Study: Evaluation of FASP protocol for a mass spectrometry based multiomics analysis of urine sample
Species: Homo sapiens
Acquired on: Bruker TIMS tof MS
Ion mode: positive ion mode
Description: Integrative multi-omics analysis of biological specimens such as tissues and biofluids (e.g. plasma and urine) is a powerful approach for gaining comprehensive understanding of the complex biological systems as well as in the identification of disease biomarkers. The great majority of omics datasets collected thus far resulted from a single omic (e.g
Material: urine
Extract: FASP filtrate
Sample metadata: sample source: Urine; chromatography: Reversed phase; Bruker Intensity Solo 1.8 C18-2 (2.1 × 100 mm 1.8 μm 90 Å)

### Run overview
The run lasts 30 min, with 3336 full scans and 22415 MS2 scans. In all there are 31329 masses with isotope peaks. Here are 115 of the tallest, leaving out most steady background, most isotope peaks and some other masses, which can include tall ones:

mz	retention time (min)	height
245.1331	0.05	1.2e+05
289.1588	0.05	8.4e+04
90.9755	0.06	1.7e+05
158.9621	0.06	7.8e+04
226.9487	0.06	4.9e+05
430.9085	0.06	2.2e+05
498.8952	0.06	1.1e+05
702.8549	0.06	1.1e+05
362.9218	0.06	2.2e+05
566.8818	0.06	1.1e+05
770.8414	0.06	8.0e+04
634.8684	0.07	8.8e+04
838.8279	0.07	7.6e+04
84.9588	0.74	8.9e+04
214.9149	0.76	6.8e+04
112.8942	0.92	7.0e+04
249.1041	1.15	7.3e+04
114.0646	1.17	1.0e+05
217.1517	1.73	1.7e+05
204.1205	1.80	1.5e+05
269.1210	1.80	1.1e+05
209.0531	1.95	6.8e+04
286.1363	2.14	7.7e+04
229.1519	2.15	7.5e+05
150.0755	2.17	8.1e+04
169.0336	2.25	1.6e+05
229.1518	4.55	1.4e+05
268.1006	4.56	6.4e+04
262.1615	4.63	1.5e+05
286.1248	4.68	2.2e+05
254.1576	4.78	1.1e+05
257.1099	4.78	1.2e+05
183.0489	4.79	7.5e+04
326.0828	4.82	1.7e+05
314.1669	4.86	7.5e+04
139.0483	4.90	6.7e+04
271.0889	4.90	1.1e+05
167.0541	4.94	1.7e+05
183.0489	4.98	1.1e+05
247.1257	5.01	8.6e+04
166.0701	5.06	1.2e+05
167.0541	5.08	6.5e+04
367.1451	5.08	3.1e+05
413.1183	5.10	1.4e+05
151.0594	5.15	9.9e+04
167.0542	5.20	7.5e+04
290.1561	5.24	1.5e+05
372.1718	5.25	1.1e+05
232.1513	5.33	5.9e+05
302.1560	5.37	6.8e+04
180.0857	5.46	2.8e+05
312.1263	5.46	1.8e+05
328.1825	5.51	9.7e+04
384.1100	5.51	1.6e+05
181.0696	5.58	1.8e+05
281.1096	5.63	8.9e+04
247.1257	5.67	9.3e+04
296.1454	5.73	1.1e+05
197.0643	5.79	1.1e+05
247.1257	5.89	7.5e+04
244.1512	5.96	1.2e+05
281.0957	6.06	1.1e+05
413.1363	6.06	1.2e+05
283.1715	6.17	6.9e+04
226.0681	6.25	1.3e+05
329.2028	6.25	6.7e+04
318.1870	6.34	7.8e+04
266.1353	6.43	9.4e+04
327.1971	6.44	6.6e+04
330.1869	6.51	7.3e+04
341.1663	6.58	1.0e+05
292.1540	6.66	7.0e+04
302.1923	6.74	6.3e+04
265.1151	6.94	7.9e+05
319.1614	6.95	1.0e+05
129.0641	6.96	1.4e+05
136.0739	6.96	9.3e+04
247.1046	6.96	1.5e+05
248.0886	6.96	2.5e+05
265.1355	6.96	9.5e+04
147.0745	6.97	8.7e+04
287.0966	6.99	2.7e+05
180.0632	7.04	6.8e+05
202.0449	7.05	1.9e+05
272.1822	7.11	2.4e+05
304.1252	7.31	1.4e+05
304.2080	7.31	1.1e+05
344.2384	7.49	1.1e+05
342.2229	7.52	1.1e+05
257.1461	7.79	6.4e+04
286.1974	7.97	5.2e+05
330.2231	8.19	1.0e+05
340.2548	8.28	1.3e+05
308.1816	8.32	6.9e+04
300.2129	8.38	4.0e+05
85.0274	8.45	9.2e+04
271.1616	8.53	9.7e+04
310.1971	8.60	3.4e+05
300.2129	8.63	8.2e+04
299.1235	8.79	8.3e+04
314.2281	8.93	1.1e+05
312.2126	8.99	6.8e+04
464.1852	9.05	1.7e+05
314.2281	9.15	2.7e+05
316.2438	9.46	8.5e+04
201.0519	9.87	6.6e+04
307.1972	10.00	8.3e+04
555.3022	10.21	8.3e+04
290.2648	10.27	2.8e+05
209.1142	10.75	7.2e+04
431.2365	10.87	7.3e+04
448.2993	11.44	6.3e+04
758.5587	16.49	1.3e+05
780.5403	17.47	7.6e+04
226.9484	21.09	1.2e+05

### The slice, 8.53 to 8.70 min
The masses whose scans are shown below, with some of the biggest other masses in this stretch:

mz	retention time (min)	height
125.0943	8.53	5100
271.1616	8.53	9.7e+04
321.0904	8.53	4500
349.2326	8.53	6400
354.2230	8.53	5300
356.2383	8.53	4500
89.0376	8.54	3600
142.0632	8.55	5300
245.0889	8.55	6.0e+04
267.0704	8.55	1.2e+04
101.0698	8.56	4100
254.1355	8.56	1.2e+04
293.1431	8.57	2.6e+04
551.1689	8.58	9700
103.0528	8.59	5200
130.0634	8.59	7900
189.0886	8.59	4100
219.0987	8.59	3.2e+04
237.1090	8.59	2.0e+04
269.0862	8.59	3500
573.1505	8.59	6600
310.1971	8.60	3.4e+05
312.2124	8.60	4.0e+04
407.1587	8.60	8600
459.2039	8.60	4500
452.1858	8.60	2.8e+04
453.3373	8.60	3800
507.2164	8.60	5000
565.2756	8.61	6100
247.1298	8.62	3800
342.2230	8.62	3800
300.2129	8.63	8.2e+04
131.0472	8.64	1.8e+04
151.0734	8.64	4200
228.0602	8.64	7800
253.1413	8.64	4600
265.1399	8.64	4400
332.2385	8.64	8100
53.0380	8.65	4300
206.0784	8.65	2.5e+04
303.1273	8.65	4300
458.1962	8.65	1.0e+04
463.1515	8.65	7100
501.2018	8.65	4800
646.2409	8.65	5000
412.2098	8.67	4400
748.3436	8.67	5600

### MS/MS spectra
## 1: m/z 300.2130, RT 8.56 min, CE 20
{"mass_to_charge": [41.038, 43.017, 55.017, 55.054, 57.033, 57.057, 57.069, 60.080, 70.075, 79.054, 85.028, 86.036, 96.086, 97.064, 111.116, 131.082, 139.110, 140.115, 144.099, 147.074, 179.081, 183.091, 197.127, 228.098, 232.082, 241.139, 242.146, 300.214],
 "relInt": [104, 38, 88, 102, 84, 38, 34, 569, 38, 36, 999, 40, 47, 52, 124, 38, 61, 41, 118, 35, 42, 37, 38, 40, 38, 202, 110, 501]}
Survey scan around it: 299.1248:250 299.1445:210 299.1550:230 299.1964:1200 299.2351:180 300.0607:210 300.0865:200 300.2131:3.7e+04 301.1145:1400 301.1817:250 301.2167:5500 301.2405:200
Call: The ion is C16H30NO4+. (p = 1.00). Class: Fatty Acyls.
Annotated peaks:
m/z 41.038 C3H5+
m/z 55.017 C3H3O+
m/z 55.054 C4H7+
m/z 57.033 C3H5O+
m/z 60.080 C3H10N+
m/z 85.028 C4H5O2+
m/z 97.064 C6H9O+
m/z 111.116 C8H15+
m/z 139.110 C9H15O+
m/z 241.139 C13H21O4+ loss of C3H9N
m/z 300.214 C16H30NO4+ precursor

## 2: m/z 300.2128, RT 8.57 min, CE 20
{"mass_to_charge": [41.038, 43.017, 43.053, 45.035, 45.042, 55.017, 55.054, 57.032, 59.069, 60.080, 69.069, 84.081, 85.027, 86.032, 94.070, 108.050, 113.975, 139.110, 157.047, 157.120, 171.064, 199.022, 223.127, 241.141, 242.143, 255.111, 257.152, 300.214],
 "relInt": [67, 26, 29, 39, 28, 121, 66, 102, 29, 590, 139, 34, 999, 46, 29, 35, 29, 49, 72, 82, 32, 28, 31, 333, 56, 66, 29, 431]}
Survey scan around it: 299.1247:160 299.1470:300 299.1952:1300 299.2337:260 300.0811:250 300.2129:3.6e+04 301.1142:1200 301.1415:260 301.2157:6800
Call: The ion is C16H30NO4+. (p = 1.00).
Annotated peaks:
m/z 41.038 C3H5+
m/z 55.017 C3H3O+
m/z 55.054 C4H7+
m/z 57.032 C3H5O+
m/z 60.080 C3H10N+
m/z 69.069 C5H9+
m/z 85.027 C4H5O2+
m/z 139.110 C9H15O+
m/z 157.047 C7H9O4+
m/z 157.120 C9H17O2+
m/z 241.141 C13H21O4+ loss of C3H9N
m/z 300.214 C16H30NO4+ precursor

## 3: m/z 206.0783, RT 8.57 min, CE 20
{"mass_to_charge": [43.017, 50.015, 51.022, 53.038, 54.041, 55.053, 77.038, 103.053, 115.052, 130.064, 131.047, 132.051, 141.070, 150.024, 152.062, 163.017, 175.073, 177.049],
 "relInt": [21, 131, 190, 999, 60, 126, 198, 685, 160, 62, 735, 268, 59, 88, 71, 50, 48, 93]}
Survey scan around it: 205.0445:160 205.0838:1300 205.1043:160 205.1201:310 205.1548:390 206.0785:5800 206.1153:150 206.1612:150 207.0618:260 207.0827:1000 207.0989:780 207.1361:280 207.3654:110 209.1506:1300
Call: The ion is C11H12NO3+. (p = 0.99).
Annotated peaks:
m/z 51.022 C4H3+
m/z 53.038 C4H5+
m/z 55.053 C4H7+
m/z 77.038 C6H5+
m/z 103.053 C8H7+
m/z 115.052 C9H7+ loss of C2H5NO3
m/z 130.064 C9H8N+ loss of C2H4O3
m/z 131.047 C9H7O+ loss of C2H5NO2

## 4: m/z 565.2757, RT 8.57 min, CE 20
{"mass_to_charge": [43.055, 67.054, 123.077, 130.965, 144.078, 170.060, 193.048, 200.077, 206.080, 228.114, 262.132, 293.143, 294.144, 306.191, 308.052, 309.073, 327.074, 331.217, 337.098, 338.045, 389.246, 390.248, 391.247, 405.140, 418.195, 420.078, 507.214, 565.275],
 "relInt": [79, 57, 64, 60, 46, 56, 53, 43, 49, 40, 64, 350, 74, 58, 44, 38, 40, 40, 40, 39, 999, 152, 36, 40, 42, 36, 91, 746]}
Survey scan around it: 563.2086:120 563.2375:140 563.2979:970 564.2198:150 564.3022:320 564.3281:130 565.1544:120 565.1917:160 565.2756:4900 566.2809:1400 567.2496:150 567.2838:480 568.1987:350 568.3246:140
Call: Losses from the precursor: C6H8O6 to 389.246. Small ions: 43.055 C3H7+.

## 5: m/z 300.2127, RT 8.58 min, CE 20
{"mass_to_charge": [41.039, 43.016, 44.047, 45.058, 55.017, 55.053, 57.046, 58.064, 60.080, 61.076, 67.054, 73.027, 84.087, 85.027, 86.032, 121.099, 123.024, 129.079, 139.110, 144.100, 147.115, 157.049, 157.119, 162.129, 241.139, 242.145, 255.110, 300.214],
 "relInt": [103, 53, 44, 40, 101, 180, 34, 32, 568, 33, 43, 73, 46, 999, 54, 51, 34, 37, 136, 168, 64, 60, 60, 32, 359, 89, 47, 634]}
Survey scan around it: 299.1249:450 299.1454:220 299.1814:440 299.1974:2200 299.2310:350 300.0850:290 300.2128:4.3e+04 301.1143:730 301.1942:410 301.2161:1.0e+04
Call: The ion is C16H30NO4+. (p = 1.00). Class: Fatty Acyls.
Annotated peaks:
m/z 41.039 C3H5+
m/z 43.016 C2H3O+
m/z 55.017 C3H3O+
m/z 55.053 C4H7+
m/z 60.080 C3H10N+
m/z 67.054 C5H7+
m/z 73.027 C3H5O2+
m/z 85.027 C4H5O2+
m/z 121.099 C9H13+
m/z 139.110 C9H15O+
m/z 144.100 C7H14NO2+
m/z 147.115 C11H15+
m/z 157.049 C7H9O4+
m/z 300.214 C16H30NO4+ precursor

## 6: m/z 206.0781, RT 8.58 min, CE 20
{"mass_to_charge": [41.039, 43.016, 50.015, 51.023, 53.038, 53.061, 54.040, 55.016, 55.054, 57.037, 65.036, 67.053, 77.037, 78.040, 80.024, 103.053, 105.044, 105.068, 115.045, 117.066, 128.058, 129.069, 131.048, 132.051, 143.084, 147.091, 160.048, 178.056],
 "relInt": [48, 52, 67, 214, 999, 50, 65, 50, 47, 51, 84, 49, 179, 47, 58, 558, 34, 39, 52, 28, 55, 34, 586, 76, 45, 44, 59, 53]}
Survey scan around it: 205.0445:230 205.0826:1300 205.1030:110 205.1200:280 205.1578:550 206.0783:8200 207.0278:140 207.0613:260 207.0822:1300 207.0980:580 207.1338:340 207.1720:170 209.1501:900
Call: The ion is C11H12NO3+. (p = 0.99).
Annotated peaks:
m/z 41.039 C3H5+
m/z 43.016 C2H3O+
m/z 51.023 C4H3+
m/z 53.038 C4H5+
m/z 55.016 C3H3O+
m/z 55.054 C4H7+
m/z 67.053 C5H7+
m/z 77.037 C6H5+
m/z 103.053 C8H7+
m/z 131.048 C9H7O+ loss of C2H5NO2

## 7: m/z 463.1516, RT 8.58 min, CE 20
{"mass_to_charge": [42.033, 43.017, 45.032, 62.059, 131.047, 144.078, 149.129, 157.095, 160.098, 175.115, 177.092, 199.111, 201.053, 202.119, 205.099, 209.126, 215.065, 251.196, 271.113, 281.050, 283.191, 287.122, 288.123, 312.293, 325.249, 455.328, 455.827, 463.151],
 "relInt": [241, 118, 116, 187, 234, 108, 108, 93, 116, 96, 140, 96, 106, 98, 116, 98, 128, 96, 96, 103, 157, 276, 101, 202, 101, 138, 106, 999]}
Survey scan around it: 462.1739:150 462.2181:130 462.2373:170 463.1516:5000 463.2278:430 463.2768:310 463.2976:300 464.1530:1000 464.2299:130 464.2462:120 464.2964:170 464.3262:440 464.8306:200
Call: Tentative composition C21H28NaO10+. This ion alone may not settle the call. (p = 0.66).
Annotated peaks:
m/z 43.017 C2H3O+
m/z 45.032 C2H5O+
m/z 177.092 C11H13O2+
m/z 199.111 C14H15O+
m/z 215.065 C11H12NaO3+
m/z 287.122 C15H20NaO4+
m/z 463.151 C21H28NaO10+ precursor

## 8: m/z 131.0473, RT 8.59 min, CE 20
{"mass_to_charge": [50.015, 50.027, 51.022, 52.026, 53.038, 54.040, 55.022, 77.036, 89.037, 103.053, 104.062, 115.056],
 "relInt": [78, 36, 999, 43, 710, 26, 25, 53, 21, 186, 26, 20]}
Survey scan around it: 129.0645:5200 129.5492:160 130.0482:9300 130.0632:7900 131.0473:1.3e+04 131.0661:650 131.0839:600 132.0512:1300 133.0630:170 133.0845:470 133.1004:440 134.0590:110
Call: Appears at about the same time as scan 3, whose fragments include this mass, so it may be a piece formed before the scan. Without that clue: The ion is C9H7O+. Possibly formed in the source. (p = 0.99).
Annotated peaks:
m/z 51.022 C4H3+ loss of C5H4O
m/z 103.053 C8H7+ loss of CO

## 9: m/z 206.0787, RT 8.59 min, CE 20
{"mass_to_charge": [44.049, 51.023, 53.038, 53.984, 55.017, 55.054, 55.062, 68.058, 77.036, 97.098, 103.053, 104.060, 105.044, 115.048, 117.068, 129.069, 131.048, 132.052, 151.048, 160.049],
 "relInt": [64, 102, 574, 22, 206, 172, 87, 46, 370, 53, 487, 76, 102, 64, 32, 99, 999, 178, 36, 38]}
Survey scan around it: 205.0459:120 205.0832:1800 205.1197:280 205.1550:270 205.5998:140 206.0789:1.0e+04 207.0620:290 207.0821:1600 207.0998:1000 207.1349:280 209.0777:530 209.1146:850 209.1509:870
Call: The ion is C11H12NO3+. (p = 0.99).
Annotated peaks:
m/z 44.049 C2H6N+
m/z 51.023 C4H3+
m/z 53.038 C4H5+
m/z 55.017 C3H3O+
m/z 55.054 C4H7+
m/z 77.036 C6H5+
m/z 103.053 C8H7+
m/z 129.069 C10H9+ loss of CH3NO3
m/z 131.048 C9H7O+ loss of C2H5NO2

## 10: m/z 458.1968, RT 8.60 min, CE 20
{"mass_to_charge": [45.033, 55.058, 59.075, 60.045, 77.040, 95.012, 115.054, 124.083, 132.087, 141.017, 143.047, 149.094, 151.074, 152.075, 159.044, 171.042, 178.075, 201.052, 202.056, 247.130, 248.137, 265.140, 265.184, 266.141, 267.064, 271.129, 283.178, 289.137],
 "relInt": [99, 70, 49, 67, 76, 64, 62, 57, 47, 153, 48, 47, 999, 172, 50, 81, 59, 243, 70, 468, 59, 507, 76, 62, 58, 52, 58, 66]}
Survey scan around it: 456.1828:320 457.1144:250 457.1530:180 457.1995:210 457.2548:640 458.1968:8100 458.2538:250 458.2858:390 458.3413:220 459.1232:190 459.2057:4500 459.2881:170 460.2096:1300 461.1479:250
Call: C21H32NO10+; most likely C21H28O10 as [M+NH4]+. No structure assigned. This scan alone may not settle the call. (p = 0.73).
Structure candidates for C21H28O10 [M+NH4]+, most likely first:
gamma-CEHC glucuronide, Cc1c(OC2OC(C(=O)O)C(O)C(O)C2O)cc2c(c1C)OC(C)(CCC(=O)O)CC2: 11%
none of these: 89%
Annotated peaks:
m/z 45.033 C2H5O+
m/z 95.012 C5H3O2+
m/z 115.054 C9H7+
m/z 141.017 C6H5O4+
m/z 143.047 C10H7O+
m/z 149.094 C10H13O+
m/z 151.074 C9H11O2+
m/z 159.044 C10H7O2+
m/z 171.042 C11H7O2+
m/z 201.052 C12H9O3+
m/z 247.130 C15H19O3+
m/z 265.140 C15H21O4+

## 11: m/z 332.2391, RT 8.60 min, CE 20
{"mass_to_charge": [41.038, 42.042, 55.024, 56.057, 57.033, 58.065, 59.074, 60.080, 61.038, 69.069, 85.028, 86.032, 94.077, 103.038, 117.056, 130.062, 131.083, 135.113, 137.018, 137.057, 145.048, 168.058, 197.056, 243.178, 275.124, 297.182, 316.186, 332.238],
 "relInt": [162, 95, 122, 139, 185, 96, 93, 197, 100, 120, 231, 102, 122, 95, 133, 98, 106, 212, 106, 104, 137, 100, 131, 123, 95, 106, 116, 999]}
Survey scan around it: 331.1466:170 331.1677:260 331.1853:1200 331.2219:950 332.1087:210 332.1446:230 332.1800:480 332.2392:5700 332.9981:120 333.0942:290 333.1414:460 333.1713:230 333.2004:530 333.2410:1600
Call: acylcarnitine; CAR 10:0;O; C17H33NO5; [M+H]+.
Annotated peaks:
m/z 41.038 C3H5+
m/z 57.033 C3H5O+
m/z 58.065 C3H8N+
m/z 60.080 C3H10N+
m/z 69.069 C5H9+
m/z 85.028 C4H5O2+
m/z 103.038 C4H7O3+
m/z 137.057 C8H9O2+
m/z 145.048 C6H9O4+
m/z 332.238 C17H34NO5+ precursor

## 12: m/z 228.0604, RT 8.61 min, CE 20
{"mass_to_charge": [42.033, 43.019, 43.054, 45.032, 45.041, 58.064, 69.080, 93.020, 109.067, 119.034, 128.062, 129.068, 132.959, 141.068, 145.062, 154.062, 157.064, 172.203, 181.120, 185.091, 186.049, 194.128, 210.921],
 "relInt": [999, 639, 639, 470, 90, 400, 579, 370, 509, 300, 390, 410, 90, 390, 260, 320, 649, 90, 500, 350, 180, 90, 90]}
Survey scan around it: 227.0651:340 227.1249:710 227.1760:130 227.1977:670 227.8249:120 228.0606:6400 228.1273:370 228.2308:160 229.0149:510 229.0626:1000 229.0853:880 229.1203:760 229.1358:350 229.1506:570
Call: [M+Na]+ of C11H11NO3; a weak lead is N-Cinnamoylglycine, O=C(O)CNC(=O)C=Cc1ccccc1 or something close to it. This ion alone may not settle the call. (p = 0.53).
Annotated peaks:
m/z 42.033 C2H4N+
m/z 43.019 C2H3O+
m/z 43.054 C3H7+
m/z 45.032 C2H5O+
m/z 58.064 C3H8N+
m/z 154.062 C9H9NNa+ loss of C2H2O3
m/z 157.064 C11H9O+ loss of H2NNaO2

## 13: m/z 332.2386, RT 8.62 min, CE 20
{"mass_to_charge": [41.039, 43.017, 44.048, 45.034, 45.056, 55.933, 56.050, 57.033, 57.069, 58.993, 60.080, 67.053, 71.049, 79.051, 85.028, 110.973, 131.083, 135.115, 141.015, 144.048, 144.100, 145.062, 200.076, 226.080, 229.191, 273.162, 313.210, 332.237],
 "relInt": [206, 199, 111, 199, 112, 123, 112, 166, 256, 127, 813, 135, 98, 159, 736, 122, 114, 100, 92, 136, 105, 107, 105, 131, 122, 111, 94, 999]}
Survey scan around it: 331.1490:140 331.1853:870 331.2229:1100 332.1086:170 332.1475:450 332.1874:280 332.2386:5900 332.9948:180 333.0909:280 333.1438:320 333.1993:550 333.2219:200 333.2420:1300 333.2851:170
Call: Tentative composition C17H34NO5+. This scan alone may not settle the call. (p = 0.77).
Annotated peaks:
m/z 41.039 C3H5+
m/z 43.017 C2H3O+
m/z 44.048 C2H6N+
m/z 45.034 C2H5O+
m/z 56.050 C3H6N+
m/z 57.033 C3H5O+
m/z 57.069 C4H9+
m/z 60.080 C3H10N+
m/z 67.053 C5H7+
m/z 71.049 C4H7O+
m/z 85.028 C4H5O2+
m/z 135.115 C10H15+
m/z 144.100 C7H14NO2+
m/z 145.062 C10H9O+

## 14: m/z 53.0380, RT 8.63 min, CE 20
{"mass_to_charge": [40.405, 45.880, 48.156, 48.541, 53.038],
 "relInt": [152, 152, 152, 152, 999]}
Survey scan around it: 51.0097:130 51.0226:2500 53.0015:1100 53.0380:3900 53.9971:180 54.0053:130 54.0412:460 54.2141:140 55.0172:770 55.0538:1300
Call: The ion is C4H5+. Possibly formed in the source.

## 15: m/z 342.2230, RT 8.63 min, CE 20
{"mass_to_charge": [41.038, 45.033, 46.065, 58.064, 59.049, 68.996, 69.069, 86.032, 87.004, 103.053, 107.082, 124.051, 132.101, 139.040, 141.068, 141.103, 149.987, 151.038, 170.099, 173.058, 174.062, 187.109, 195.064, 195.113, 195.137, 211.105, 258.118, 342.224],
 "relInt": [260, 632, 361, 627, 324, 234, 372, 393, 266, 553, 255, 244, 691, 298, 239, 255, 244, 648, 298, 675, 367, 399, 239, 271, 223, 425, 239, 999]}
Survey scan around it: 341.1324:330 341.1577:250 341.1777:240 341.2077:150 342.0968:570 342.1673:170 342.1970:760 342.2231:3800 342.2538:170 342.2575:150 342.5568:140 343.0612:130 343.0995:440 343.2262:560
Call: Small ions: 141.103 C7H13N2O+, 69.069 C5H9+, 59.049 C3H7O+, 58.064 C3H8N+, 46.065 C2H8N+, 45.033 C2H5O+, 41.038 C3H5+.

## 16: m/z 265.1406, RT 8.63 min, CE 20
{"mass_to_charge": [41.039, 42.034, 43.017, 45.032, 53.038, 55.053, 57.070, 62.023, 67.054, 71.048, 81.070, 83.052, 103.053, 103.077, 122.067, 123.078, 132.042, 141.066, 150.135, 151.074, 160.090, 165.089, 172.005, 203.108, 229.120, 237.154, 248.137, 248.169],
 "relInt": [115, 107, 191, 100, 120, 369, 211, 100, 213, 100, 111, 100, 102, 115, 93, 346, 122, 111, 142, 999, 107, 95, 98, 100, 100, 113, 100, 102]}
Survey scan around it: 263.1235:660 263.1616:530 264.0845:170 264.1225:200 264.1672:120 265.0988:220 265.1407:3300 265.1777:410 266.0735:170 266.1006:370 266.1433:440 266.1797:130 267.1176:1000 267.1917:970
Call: Appears at about the same time as scan 10, which has this ion among its fragments, so it may be a piece formed before the scan. From this scan alone: The ion is C15H21O4+. This scan alone may not settle the call. (p = 0.97).
Structure candidates for C15H20O4 [M+H]+, most likely first:
Gamma-CEHC, Cc1c(O)cc2c(c1C)OC(C)(CCC(=O)O)CC2: 28%
Cc1cc(O)c(C)c2c1OC(C)(CCC(=O)O)CC2: 5%
none of these: 67%
Annotated peaks:
m/z 41.039 C3H5+
m/z 43.017 C2H3O+
m/z 45.032 C2H5O+
m/z 53.038 C4H5+
m/z 55.053 C4H7+
m/z 57.070 C4H9+
m/z 67.054 C5H7+
m/z 71.048 C4H7O+
m/z 81.070 C6H9+
m/z 103.053 C8H7+
m/z 103.077 C5H11O2+
m/z 123.078 C8H11O+
m/z 151.074 C9H11O2+
m/z 165.089 C10H13O2+
m/z 229.120 C15H17O2+ loss of 2 H2O

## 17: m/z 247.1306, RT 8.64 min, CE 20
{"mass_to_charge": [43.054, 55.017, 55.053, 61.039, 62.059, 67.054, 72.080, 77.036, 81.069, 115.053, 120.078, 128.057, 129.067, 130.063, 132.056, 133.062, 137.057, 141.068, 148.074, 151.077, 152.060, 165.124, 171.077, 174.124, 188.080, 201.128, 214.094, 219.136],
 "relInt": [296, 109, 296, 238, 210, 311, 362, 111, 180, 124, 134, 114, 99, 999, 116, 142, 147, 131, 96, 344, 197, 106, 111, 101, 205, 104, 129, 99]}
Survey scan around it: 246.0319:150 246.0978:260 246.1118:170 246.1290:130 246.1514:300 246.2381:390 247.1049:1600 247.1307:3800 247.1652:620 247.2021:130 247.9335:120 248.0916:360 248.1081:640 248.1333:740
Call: Comes out with scan 10, whose fragments include this mass, so it may be a piece broken off in the ion source. From this scan alone: The ion is C15H19O3+. This scan alone may not settle the call. (p = 0.98).
Structure candidates for C15H18O3 [M+H]+, most likely first:
Irofulven, CC1=C(CO)C2=C(C)C3(CC3)C(C)(O)C(=O)C2=C1: 28%
none of these: 72%
Annotated peaks:
m/z 43.054 C3H7+
m/z 55.017 C3H3O+
m/z 55.053 C4H7+
m/z 67.054 C5H7+
m/z 81.069 C6H9+
m/z 115.053 C9H7+
m/z 129.067 C10H9+
m/z 133.062 C9H9O+
m/z 141.068 C11H9+
m/z 201.128 C14H17O+ loss of CH2O2
m/z 219.136 C14H19O2+ loss of CO

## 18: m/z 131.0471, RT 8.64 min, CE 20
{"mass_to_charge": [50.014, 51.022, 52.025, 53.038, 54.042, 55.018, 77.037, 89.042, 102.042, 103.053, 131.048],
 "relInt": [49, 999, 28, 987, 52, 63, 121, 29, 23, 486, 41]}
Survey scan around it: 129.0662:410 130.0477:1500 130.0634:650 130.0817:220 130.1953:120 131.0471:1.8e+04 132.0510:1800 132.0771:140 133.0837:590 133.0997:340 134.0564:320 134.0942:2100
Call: Comes out with scan 3, whose fragments include this mass, so it may be a piece broken off in the ion source. From this scan alone: The ion is C9H7O+. Possibly formed in the source. (p = 0.99).
Annotated peaks:
m/z 51.022 C4H3+ loss of C5H4O
m/z 55.018 C3H3O+ loss of C6H4
m/z 77.037 C6H5+ loss of C3H2O
m/z 103.053 C8H7+ loss of CO
m/z 131.048 C9H7O+ precursor

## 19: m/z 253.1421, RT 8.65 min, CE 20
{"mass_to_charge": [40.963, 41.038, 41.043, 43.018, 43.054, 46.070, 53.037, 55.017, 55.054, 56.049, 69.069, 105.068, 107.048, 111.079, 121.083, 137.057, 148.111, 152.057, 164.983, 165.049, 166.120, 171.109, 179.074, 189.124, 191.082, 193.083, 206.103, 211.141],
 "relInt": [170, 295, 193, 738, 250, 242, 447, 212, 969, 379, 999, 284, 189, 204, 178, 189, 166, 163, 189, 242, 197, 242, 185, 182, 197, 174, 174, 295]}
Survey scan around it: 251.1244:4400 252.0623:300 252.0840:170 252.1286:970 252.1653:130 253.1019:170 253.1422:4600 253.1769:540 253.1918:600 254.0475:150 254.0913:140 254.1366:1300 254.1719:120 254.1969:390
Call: Tentative composition C14H21O4+. This spectrum alone may not be enough to confirm it. (p = 0.60).
Annotated peaks:
m/z 41.038 C3H5+
m/z 43.018 C2H3O+
m/z 43.054 C3H7+
m/z 53.037 C4H5+
m/z 55.017 C3H3O+
m/z 55.054 C4H7+
m/z 69.069 C5H9+
m/z 105.068 C8H9+
m/z 107.048 C7H7O+
m/z 111.079 C7H11O+
m/z 193.083 C11H13O3+ loss of C3H8O

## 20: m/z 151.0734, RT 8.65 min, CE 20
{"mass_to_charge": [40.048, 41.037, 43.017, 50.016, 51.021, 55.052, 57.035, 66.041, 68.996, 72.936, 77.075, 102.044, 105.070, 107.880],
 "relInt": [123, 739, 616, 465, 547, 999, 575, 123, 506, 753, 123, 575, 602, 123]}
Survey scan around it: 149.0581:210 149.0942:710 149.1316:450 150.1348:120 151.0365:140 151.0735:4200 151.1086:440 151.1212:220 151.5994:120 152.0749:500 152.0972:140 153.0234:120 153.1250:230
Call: Elutes with scan 10, whose fragments include this mass, so it may be a piece formed before the scan. Without that clue: The ion is C9H11O2+. This scan alone may not settle the call. (p = 0.94).
Annotated peaks:
m/z 41.037 C3H5+
m/z 43.017 C2H3O+
m/z 51.021 C4H3+
m/z 55.052 C4H7+ loss of C5H4O2
m/z 57.035 C3H5O+ loss of C6H6O
m/z 68.996 C3HO2+ loss of C6H10
m/z 105.070 C8H9+ loss of CH2O2

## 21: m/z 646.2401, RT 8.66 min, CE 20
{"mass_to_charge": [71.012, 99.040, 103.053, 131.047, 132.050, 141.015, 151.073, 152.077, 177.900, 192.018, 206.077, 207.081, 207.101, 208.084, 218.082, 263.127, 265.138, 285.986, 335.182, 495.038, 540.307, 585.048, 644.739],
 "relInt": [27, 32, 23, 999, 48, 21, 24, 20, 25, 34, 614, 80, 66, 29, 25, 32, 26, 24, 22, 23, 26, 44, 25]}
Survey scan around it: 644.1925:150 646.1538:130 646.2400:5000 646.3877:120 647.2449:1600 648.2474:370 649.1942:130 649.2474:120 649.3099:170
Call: Candidate ion formulas, none certain: C27H40N3O15+, score 0.09.

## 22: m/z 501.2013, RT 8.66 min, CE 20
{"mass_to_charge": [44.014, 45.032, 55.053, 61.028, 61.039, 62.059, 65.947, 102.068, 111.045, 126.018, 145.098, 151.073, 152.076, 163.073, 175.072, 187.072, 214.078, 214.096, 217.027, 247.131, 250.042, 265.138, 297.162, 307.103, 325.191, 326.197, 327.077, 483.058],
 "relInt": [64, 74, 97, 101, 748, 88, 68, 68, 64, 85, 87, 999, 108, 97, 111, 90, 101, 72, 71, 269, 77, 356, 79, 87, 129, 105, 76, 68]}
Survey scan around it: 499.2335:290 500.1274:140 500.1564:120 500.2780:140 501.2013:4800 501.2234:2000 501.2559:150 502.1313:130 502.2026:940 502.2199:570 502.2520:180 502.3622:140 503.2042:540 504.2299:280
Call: Small ions: 62.059 C2H8NO+, 61.028 C2H5O2+, 55.053 C4H7+, 45.032 C2H5O+.

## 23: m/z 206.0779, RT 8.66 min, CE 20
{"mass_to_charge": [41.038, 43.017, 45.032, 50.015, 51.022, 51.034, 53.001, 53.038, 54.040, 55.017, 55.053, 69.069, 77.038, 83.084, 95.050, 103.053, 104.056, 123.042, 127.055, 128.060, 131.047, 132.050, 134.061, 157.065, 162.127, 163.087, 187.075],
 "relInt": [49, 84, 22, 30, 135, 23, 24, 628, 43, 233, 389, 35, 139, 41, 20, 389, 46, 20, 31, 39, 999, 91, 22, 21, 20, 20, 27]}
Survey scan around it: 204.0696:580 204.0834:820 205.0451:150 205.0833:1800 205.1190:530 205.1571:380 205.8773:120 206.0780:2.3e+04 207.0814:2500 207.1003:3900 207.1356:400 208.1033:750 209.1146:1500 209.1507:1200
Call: Appears at about the same time as scan 12, and the two masses fit one molecule, C11H11NO3, as [M+Na]+ there and [M+H]+ here. The ion is then C11H12NO3+.
Annotated peaks:
m/z 41.038 C3H5+
m/z 43.017 C2H3O+
m/z 51.022 C4H3+
m/z 53.038 C4H5+
m/z 55.017 C3H3O+
m/z 55.053 C4H7+
m/z 77.038 C6H5+
m/z 103.053 C8H7+
m/z 131.047 C9H7O+ loss of C2H5NO2

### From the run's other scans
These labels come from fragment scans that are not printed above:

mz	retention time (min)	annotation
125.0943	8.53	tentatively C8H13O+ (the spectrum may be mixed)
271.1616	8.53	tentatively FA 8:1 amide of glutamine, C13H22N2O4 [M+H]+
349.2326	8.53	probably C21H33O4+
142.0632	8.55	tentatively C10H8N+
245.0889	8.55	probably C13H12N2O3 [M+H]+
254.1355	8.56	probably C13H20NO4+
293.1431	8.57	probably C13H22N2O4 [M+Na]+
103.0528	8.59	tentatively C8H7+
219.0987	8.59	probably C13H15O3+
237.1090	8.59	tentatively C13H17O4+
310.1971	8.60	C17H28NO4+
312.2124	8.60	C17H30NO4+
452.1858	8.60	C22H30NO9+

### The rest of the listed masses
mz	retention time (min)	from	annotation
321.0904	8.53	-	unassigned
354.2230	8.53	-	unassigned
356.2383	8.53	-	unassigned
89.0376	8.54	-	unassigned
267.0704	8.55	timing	probably [M+Na]+ of the molecule that gives 245.0889 (C13H12N2O3)
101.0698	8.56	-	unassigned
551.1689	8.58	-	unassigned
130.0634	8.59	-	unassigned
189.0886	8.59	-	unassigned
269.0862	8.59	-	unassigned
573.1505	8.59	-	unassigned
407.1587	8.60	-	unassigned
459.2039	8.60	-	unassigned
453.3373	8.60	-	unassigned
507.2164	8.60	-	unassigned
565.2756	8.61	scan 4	unassigned
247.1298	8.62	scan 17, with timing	C15H19O3+, probably an in-source fragment of the molecule that gives 458.1962 (C21H28O10)
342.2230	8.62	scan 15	unassigned
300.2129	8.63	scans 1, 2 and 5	C16H30NO4+
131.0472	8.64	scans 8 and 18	C9H7O+
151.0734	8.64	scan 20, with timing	C9H11O2+, probably an in-source fragment of the molecule that gives 458.1962 (C21H28O10)
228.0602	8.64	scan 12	tentatively N-Cinnamoylglycine or an isomer, C11H11NO3 [M+Na]+
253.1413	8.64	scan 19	tentatively C14H21O4+
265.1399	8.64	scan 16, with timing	C15H21O4+, probably an in-source fragment of the molecule that gives 458.1962 (C21H28O10)
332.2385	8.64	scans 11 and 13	CAR 10:0;O, C17H33NO5 [M+H]+
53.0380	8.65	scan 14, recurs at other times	probably C4H5+ (perhaps background, or a peak's tail)
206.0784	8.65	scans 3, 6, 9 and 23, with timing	probably [M+H]+ of the molecule that gives 228.0602 (tentatively N-Cinnamoylglycine or an isomer)
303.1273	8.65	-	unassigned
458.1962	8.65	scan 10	probably C21H28O10 [M+NH4]+
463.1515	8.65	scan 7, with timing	probably [M+Na]+ of the molecule that gives 458.1962 (C21H28O10)
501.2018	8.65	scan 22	unassigned
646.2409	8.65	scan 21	unassigned
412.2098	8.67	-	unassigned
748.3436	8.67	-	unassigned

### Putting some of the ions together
- At 8.55 min, 2 masses probably come from one molecule, C13H12N2O3: 245.0889 [M+H]+ and 267.0704 [M+Na]+.
- At 8.64 min, 2 masses probably come from one molecule, tentatively N-Cinnamoylglycine or an isomer (C11H11NO3): 228.0602 [M+Na]+ and 206.0784 [M+H]+.
- At 8.65 min, 5 masses probably come from one molecule, C21H28O10: 458.1962 [M+NH4]+, 463.1515 [M+Na]+, 151.0734 fragment, 247.1298 fragment and 265.1399 fragment.